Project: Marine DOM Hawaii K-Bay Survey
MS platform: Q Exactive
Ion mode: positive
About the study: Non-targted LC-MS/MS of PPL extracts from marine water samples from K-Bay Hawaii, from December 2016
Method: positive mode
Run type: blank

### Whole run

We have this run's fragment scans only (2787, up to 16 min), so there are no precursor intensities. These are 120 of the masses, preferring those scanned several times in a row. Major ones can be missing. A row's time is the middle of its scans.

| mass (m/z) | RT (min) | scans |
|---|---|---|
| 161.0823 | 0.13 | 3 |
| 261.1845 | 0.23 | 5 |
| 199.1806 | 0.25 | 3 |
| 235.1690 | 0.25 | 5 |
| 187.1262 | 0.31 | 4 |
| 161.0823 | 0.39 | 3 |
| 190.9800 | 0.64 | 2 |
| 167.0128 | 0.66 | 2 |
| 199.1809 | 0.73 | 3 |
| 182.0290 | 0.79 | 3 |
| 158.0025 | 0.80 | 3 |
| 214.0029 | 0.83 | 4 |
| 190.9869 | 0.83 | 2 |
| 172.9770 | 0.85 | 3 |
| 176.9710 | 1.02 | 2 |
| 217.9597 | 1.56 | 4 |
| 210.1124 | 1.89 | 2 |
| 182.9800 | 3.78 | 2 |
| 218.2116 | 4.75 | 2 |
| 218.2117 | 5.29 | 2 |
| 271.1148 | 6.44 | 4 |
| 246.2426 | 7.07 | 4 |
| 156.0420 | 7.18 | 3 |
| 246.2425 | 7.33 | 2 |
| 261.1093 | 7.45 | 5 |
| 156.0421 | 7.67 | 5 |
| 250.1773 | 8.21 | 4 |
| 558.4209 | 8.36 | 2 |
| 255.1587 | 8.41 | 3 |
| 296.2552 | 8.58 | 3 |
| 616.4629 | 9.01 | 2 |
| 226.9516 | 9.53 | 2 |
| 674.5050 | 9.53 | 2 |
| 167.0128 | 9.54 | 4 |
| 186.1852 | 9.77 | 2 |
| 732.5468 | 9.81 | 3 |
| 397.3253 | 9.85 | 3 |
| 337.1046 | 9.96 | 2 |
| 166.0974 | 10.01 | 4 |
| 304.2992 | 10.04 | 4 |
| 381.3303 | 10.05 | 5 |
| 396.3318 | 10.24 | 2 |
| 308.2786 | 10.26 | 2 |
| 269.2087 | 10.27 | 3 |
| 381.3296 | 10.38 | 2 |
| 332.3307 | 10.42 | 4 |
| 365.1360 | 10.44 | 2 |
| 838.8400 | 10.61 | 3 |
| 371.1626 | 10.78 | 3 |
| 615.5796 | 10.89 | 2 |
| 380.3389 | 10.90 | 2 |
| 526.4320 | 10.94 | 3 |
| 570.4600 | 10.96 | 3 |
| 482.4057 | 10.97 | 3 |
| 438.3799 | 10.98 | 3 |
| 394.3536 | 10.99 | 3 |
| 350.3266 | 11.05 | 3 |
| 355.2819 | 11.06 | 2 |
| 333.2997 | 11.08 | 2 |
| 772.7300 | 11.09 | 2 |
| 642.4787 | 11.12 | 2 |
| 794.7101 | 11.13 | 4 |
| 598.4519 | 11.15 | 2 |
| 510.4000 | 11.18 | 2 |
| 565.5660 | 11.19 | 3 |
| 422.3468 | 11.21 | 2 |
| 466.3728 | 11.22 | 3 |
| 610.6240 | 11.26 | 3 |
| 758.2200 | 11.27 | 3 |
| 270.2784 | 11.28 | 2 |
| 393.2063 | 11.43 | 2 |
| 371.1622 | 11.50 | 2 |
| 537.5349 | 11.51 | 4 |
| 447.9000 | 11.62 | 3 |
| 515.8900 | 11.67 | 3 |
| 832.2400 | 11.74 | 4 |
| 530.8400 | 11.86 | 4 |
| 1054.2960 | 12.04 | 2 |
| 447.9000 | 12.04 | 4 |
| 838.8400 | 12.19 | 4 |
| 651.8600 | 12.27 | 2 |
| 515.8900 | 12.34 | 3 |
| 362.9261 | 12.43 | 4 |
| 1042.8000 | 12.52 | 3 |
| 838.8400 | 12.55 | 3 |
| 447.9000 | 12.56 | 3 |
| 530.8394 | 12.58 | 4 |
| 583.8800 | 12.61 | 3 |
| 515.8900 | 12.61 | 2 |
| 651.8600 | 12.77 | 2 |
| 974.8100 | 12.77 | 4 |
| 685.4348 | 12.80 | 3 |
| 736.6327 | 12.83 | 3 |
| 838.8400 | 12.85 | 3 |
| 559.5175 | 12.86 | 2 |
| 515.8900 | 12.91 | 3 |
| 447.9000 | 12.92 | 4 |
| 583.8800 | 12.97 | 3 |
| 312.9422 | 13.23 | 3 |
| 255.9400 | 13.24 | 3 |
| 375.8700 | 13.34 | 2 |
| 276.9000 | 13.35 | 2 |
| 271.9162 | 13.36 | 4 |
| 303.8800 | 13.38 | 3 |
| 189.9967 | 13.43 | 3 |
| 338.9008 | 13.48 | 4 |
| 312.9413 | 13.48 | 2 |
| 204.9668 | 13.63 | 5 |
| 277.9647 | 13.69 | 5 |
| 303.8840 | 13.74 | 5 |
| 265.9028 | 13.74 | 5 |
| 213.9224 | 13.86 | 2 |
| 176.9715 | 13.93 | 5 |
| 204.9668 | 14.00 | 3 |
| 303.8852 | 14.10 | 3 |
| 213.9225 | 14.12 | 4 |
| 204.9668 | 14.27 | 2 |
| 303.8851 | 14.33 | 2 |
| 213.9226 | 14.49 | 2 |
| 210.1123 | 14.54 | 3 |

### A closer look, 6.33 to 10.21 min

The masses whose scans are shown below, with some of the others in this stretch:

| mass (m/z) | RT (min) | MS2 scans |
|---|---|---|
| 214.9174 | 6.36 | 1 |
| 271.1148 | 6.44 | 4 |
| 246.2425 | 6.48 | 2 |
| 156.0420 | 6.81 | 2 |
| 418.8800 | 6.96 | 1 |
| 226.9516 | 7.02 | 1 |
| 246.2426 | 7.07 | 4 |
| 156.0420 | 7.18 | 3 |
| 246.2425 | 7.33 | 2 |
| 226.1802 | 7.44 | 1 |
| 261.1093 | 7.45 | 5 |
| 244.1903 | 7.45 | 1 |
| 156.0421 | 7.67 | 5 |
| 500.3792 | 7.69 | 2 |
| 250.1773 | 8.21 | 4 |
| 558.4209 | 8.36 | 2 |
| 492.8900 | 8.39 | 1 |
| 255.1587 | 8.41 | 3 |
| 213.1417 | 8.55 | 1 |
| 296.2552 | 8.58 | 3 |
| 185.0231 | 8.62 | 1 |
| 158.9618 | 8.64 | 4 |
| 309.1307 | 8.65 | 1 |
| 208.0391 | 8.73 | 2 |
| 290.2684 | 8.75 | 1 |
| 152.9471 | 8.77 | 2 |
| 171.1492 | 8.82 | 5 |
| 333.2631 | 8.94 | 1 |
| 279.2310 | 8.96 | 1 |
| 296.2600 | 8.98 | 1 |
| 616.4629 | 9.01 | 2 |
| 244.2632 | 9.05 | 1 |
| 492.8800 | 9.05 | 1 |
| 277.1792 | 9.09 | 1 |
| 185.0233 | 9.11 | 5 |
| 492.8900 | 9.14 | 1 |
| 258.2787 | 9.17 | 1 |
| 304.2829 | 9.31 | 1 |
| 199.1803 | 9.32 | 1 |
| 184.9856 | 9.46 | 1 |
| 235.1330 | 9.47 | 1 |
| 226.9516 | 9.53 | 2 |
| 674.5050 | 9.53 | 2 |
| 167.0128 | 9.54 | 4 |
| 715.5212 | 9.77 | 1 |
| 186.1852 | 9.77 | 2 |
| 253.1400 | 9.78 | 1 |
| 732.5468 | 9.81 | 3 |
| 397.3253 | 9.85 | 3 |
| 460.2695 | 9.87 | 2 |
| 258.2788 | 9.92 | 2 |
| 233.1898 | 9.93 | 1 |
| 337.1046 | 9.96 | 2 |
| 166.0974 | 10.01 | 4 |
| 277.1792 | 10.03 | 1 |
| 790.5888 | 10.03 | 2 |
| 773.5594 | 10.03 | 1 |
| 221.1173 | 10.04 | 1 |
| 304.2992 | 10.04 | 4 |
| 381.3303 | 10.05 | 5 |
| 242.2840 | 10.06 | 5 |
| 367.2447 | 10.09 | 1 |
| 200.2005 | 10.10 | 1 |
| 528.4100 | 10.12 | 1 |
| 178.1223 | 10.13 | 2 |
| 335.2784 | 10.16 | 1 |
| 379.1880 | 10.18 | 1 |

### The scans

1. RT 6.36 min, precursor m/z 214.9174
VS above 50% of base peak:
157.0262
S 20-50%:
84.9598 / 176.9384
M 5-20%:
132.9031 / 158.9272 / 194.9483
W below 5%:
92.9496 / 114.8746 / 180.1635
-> Likely inorganic or metal-containing ion.

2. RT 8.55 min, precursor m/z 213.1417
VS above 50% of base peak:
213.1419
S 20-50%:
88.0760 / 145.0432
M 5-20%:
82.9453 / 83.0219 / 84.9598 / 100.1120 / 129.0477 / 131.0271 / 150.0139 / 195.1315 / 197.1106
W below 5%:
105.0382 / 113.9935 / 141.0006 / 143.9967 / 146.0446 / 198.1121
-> Precursor loses H2O to 195.1315. No confident formula. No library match.

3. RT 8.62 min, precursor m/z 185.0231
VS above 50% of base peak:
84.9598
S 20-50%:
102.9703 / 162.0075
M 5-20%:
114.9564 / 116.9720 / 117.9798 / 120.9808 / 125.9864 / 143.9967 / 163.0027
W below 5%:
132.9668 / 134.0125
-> Likely inorganic or metal-containing ion.

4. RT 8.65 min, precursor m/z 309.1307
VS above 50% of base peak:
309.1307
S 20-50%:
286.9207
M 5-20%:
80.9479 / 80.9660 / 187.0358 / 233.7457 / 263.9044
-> Best ion formula, uncertain: C14H22NaO6+. A better scan would help confirm this.

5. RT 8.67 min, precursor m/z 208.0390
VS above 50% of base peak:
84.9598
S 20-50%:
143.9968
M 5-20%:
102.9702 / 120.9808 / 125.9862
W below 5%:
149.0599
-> Reads as calcium adduct ion (CaC7H10N3O2+).

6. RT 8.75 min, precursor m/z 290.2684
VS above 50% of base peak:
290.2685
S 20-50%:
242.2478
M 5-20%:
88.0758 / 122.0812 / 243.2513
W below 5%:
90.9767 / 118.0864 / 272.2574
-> Ion C16H36NO3+, likely [M+H]+ of C16H35NO3; structure open. Class: Organonitrogen compounds.
Chance of each structure for C16H35NO3 [M+H]+: N,N-bis(2-hydroxyethyl)dodecan-1-amine oxide, CCCCCCCCCCCC[N+]([O-])(CCO)CCO, p=0.46 | other, p=0.54
Fragment ions: 88.0758 C4H10NO+ | 118.0864 C5H12NO2+ loss of C11H24O | 122.0812 C4H12NO3+ loss of C12H24 | 242.2478 C15H32NO+ loss of CH4O2 | 272.2574 C16H34NO2+ loss of H2O | 290.2685 C16H36NO3+ precursor

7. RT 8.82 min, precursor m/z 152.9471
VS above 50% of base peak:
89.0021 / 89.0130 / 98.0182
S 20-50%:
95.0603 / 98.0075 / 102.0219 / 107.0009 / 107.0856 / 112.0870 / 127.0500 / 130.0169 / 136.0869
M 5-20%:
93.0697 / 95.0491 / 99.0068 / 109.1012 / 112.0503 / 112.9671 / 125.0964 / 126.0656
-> No confident formula. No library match.

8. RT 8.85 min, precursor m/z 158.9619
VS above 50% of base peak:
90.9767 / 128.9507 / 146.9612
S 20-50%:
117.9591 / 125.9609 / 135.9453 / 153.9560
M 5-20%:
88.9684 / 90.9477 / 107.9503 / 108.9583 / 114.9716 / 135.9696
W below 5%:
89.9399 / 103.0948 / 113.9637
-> Likely salt cluster ion.

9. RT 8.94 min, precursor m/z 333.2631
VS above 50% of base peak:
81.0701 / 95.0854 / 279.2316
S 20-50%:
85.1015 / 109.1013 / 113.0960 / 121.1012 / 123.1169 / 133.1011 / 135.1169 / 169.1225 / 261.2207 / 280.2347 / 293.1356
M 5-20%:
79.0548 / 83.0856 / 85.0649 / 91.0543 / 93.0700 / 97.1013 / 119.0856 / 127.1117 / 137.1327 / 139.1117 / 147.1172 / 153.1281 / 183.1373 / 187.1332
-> Ion C18H37O5+, likely [M+H]+ of C18H36O5; structure open. Class: Fatty Acyls.
Chance of each structure for C18H36O5 [M+H]+: 9,11,12-trihydroxyoctadecanoic acid, CCCCCCC(O)C(O)CC(O)CCCCCCCC(=O)O, p=0.09 | 10,11,12-trihydroxyoctadecanoic acid, CCCCCCC(O)C(O)C(O)CCCCCCCCC(=O)O, p=0.06 | 9,10,12-trihydroxyoctadecanoic acid, CCCCCCC(O)CC(O)C(O)CCCCCCCC(=O)O, p=0.05 | other, p=0.80
Fragment ions: 79.0548 C6H7+ | 81.0701 C6H9+ | 83.0856 C6H11+ | 85.0649 C5H9O+ | 85.1015 C6H13+ | 91.0543 C7H7+ | 93.0700 C7H9+ | 95.0854 C7H11+ | 97.1013 C7H13+ | 109.1013 C8H13+ | 113.0960 C7H13O+ | 119.0856 C9H11+ | 121.1012 C9H13+ | 123.1169 C9H15+ | 127.1117 C8H15O+ | 133.1011 C10H13+ | 135.1169 C10H15+ | 137.1327 C10H17+ | 139.1117 C9H15O+ | 147.1172 C11H15+ | 153.1281 C10H17O+ | 169.1225 C10H17O2+ | 183.1373 C11H19O2+ | 187.1332 C10H19O3+ loss of C8H18O2 | 261.2207 C18H29O+ | 279.2316 C18H31O2+ loss of 3 H2O

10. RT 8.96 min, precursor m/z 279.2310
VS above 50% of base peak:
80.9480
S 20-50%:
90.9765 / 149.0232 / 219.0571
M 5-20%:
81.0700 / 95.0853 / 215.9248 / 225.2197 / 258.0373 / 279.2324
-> Composition C18H31O2+; not identified further. A better scan would help confirm this. Much of the strong signal is not assigned to this ion.

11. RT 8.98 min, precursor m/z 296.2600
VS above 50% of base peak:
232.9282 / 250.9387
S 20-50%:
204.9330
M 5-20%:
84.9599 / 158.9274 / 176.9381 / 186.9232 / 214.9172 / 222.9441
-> Likely inorganic or metal-containing ion.

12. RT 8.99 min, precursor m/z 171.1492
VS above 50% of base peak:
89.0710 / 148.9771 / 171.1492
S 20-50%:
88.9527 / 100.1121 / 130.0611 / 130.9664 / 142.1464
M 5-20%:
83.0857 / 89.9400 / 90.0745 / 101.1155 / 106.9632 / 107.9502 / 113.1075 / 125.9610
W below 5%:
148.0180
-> Ion C9H19N2O+, likely [M+H]+ of C9H18N2O; structure open. Much of the strong signal is not assigned to this ion.

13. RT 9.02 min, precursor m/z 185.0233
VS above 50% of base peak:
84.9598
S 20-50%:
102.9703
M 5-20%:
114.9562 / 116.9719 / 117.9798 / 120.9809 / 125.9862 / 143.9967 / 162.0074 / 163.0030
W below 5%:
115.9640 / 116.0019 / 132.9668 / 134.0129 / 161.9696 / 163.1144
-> Likely inorganic or metal-containing ion.

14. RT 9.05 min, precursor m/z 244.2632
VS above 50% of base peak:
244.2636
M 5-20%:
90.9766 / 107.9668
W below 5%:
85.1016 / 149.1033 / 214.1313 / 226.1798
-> Composition C15H34NO+; not identified further. A better scan would help confirm this.

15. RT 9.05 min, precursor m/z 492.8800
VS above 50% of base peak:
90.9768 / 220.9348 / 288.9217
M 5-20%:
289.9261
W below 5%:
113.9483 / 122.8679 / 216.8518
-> Likely inorganic or metal-containing ion.

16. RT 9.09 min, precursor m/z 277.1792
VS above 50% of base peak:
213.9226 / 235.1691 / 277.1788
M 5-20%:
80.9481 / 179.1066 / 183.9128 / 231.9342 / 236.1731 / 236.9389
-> Ion C17H25O3+, likely [M+H]+ of C17H24O3; structure open. A better scan would help confirm this.
Chance of each structure for C17H24O3 [M+H]+: 4-(2,6-dimethoxy-4-pentylphenyl)but-3-en-2-one, CCCCCc1cc(OC)c(C=CC(C)=O)c(OC)c1, p=0.12 | other, p=0.88
Fragment ions: 179.1066 C11H15O2+ loss of C6H10O | 235.1691 C15H23O2+ loss of C2H2O | 277.1788 C17H25O3+ precursor

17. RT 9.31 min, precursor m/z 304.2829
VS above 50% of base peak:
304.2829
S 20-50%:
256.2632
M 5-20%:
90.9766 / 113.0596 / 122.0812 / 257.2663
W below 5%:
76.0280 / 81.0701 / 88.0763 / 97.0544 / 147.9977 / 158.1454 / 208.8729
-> Composition C17H38NO3+; not identified further.
Fragment ions: 81.0701 C6H9+ | 88.0763 C4H10NO+ | 113.0596 C6H9O2+ | 122.0812 C4H12NO3+ loss of C13H26 | 256.2632 C16H34NO+ loss of CH4O2 | 304.2829 C17H38NO3+ precursor

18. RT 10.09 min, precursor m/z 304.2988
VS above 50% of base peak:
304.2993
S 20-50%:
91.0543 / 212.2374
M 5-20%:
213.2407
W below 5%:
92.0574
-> Benzododecinium, CCCCCCCCCCCC[N+](C)(C)Cc1ccccc1 or a close isomer (C21H38N, [M]+). Class: Benzene and substituted derivatives.
Fragment ions: 91.0543 C7H7+ | 212.2374 C14H30N+ loss of C7H8 | 304.2993 C21H38N+ precursor

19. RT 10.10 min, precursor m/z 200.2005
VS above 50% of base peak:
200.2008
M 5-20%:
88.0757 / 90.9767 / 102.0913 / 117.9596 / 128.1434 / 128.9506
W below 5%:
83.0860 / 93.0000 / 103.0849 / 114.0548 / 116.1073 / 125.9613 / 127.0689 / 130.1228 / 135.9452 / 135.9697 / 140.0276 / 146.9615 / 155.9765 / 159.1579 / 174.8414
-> Ion C12H26NO+, likely [M+H]+ of C12H25NO; structure open.
Chance of each structure for C12H25NO [M+H]+: Dodecanamide, CCCCCCCCCCCC(N)=O, p=0.27 | N-octylbutanamide, CCCCCCCCNC(=O)CCC, p=0.06 | N-propylnonanamide, CCCCCCCCC(=O)NCCC, p=0.05 | N,N-Dimethyldecanamide, CCCCCCCCCC(=O)N(C)C, p=0.04 | other, p=0.58
Fragment ions: 83.0860 C6H11+ loss of C6H15NO | 88.0757 C4H10NO+ loss of C8H16 | 102.0913 C5H12NO+ loss of C7H14 | 116.1073 C6H14NO+ loss of C6H12 | 128.1434 C8H18N+ loss of C4H8O | 130.1228 C7H16NO+ loss of C5H10 | 200.2008 C12H26NO+ precursor

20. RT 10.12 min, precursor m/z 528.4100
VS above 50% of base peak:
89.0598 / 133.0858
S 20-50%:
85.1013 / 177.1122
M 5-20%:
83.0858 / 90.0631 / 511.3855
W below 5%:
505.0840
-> Ion C26H58NO9+, likely [M+NH4]+ of C26H54O9; structure open. Class: Organooxygen compounds.
Chance of each structure for C26H54O9 [M+NH4]+: CCCCCCCCCCOCCOCCOCCOCCOCCOCCOCCOCCO, p=0.47 | CC(C)CCCCCCCOCCOCCOCCOCCOCCOCCOCCOCCO, p=0.08 | CCCCCC(CCC)COCCOCCOCCOCCOCCOCCOCCOCCO, p=0.04 | other, p=0.41
Fragment ions: 83.0858 C6H11+ | 85.1013 C6H13+ | 89.0598 C4H9O2+ | 133.0858 C6H13O3+ | 177.1122 C8H17O4+ | 511.3855 C26H55O9+ loss of NH3

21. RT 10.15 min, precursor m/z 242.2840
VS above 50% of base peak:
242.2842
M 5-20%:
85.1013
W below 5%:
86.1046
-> Composition C16H36N+; not identified further. Class: Organonitrogen compounds.
Fragment ions: 85.1013 C6H13+ loss of C10H23N | 242.2842 C16H36N+ precursor

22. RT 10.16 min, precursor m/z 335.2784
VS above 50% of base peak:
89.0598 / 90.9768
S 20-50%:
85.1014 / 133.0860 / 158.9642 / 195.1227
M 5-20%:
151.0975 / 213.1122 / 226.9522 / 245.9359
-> Ion C18H39O5+, likely [M+H]+ of C18H38O5; structure open. Class: Organooxygen compounds.
Chance of each structure for C18H38O5 [M+H]+: 2-[2-[2-(2-decoxyethoxy)ethoxy]ethoxy]ethanol, CCCCCCCCCCOCCOCCOCCOCCO, p=0.44 | 2-[2-[2-[2-(8-methylnonoxy)ethoxy]ethoxy]ethoxy]ethanol, CC(C)CCCCCCCOCCOCCOCCOCCO, p=0.04 | 2-[2-[2-[2-(3-methylnonoxy)ethoxy]ethoxy]ethoxy]ethanol, CCCCCCC(C)CCOCCOCCOCCOCCO, p=0.03 | other, p=0.49
Fragment ions: 85.1014 C6H13+ | 151.0975 C6H15O4+ loss of C12H24O | 195.1227 C8H19O5+ loss of C10H20

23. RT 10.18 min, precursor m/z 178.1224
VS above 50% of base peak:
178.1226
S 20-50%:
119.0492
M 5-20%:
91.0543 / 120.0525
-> Composition C11H16NO+; not identified further.
Fragment ions: 91.0543 C7H7+ loss of C4H9NO | 119.0492 C8H7O+ loss of C3H9N | 178.1226 C11H16NO+ precursor

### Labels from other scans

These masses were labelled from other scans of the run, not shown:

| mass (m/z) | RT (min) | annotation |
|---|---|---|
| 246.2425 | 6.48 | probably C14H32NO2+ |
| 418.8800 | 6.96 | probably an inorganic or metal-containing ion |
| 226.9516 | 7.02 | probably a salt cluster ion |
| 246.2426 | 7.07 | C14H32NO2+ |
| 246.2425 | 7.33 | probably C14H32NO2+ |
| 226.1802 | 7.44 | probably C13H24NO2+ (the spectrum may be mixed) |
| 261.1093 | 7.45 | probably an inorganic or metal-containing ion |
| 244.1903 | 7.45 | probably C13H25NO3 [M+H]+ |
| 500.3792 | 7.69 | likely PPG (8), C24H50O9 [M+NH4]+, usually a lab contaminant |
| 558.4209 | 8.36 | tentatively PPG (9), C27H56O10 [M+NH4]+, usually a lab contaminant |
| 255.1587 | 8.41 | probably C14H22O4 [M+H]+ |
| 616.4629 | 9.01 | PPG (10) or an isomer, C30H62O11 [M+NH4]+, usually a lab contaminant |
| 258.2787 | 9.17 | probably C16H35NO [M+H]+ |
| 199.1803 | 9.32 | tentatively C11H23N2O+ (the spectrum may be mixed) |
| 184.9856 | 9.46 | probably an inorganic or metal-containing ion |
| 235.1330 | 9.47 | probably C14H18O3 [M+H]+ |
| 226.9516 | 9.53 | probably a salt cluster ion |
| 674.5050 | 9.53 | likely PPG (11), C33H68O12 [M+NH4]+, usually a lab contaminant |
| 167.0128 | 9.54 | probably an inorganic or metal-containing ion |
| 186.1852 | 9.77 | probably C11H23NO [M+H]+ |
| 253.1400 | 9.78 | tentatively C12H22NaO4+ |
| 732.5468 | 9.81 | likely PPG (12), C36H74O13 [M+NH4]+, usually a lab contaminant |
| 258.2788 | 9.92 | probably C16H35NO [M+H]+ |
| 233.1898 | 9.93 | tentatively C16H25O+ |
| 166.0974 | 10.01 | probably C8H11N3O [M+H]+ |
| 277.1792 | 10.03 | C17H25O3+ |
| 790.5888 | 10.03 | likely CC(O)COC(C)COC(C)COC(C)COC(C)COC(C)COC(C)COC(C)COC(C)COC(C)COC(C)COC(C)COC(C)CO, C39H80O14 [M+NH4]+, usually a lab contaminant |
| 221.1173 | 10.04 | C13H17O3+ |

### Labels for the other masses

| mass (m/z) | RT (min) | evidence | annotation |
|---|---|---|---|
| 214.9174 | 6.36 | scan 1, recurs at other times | probably an inorganic or metal-containing ion (perhaps background, or a peak's tail) |
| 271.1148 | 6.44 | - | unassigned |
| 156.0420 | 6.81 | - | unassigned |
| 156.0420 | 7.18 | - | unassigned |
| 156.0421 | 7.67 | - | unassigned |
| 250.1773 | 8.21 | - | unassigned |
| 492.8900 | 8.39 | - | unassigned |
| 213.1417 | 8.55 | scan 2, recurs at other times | unassigned (perhaps background, or a peak's tail) |
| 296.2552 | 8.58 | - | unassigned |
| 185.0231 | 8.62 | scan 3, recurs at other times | probably an inorganic or metal-containing ion (perhaps background, or a peak's tail) |
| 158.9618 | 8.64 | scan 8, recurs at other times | probably a salt cluster ion (perhaps background, or a peak's tail) |
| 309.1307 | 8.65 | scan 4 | tentatively C14H22NaO6+ |
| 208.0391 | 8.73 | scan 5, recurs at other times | probably a calcium adduct ion (perhaps background, or a peak's tail) |
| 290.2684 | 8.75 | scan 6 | probably C16H35NO3 [M+H]+ |
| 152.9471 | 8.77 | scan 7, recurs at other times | unassigned (perhaps background, or a peak's tail) |
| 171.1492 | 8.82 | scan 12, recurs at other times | probably C9H18N2O [M+H]+ (the spectrum may be mixed) (perhaps background, or a peak's tail) |
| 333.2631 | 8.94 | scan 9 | probably C18H36O5 [M+H]+ |
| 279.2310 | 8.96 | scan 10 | probably C18H31O2+ (the spectrum may be mixed) |
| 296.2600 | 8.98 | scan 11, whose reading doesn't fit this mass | unassigned |
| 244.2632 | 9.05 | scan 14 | probably C15H34NO+ |
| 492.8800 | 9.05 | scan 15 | probably an inorganic or metal-containing ion |
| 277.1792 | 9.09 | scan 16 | probably C17H24O3 [M+H]+ |
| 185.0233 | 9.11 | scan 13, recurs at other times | probably an inorganic or metal-containing ion (perhaps background, or a peak's tail) |
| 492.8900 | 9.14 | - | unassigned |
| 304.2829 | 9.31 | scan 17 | C17H38NO3+ |
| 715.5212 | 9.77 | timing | probably [M+H]+ of the molecule that gives 732.5468 (likely PPG (12)), usually a lab contaminant |
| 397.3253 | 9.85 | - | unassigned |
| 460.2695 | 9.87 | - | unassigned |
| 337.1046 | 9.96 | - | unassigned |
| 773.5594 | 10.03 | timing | probably [M+H]+ of the molecule that gives 790.5888 (C39H80O14), usually a lab contaminant |
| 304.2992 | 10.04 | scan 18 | Benzododecinium or an isomer, C21H38N [M]+, usually a lab contaminant |
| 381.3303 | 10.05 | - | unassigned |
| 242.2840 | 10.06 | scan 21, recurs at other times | C16H36N+ (perhaps background, or a peak's tail) |
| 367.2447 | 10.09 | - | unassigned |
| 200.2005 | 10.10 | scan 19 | probably C12H25NO [M+H]+ |
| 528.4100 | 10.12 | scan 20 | probably C26H54O9 [M+NH4]+ |
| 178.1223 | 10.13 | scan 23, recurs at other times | C11H16NO+ (perhaps background, or a peak's tail) |
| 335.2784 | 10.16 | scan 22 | probably C18H38O5 [M+H]+ |
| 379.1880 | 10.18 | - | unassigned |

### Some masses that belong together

- At 9.81 min, 2 masses probably come from one molecule, likely PPG (12) (C36H74O13), usually a lab contaminant: 732.5468 [M+NH4]+ and 715.5212 [M+H]+.
- At 10.03 min, 2 masses probably come from one molecule, likely CC(O)COC(C)COC(C)COC(C)COC(C)COC(C)COC(C)COC(C)COC(C)COC(C)COC(C)COC(C)COC(C)CO (C39H80O14), usually a lab contaminant: 790.5888 [M+NH4]+ and 773.5594 [M+H]+.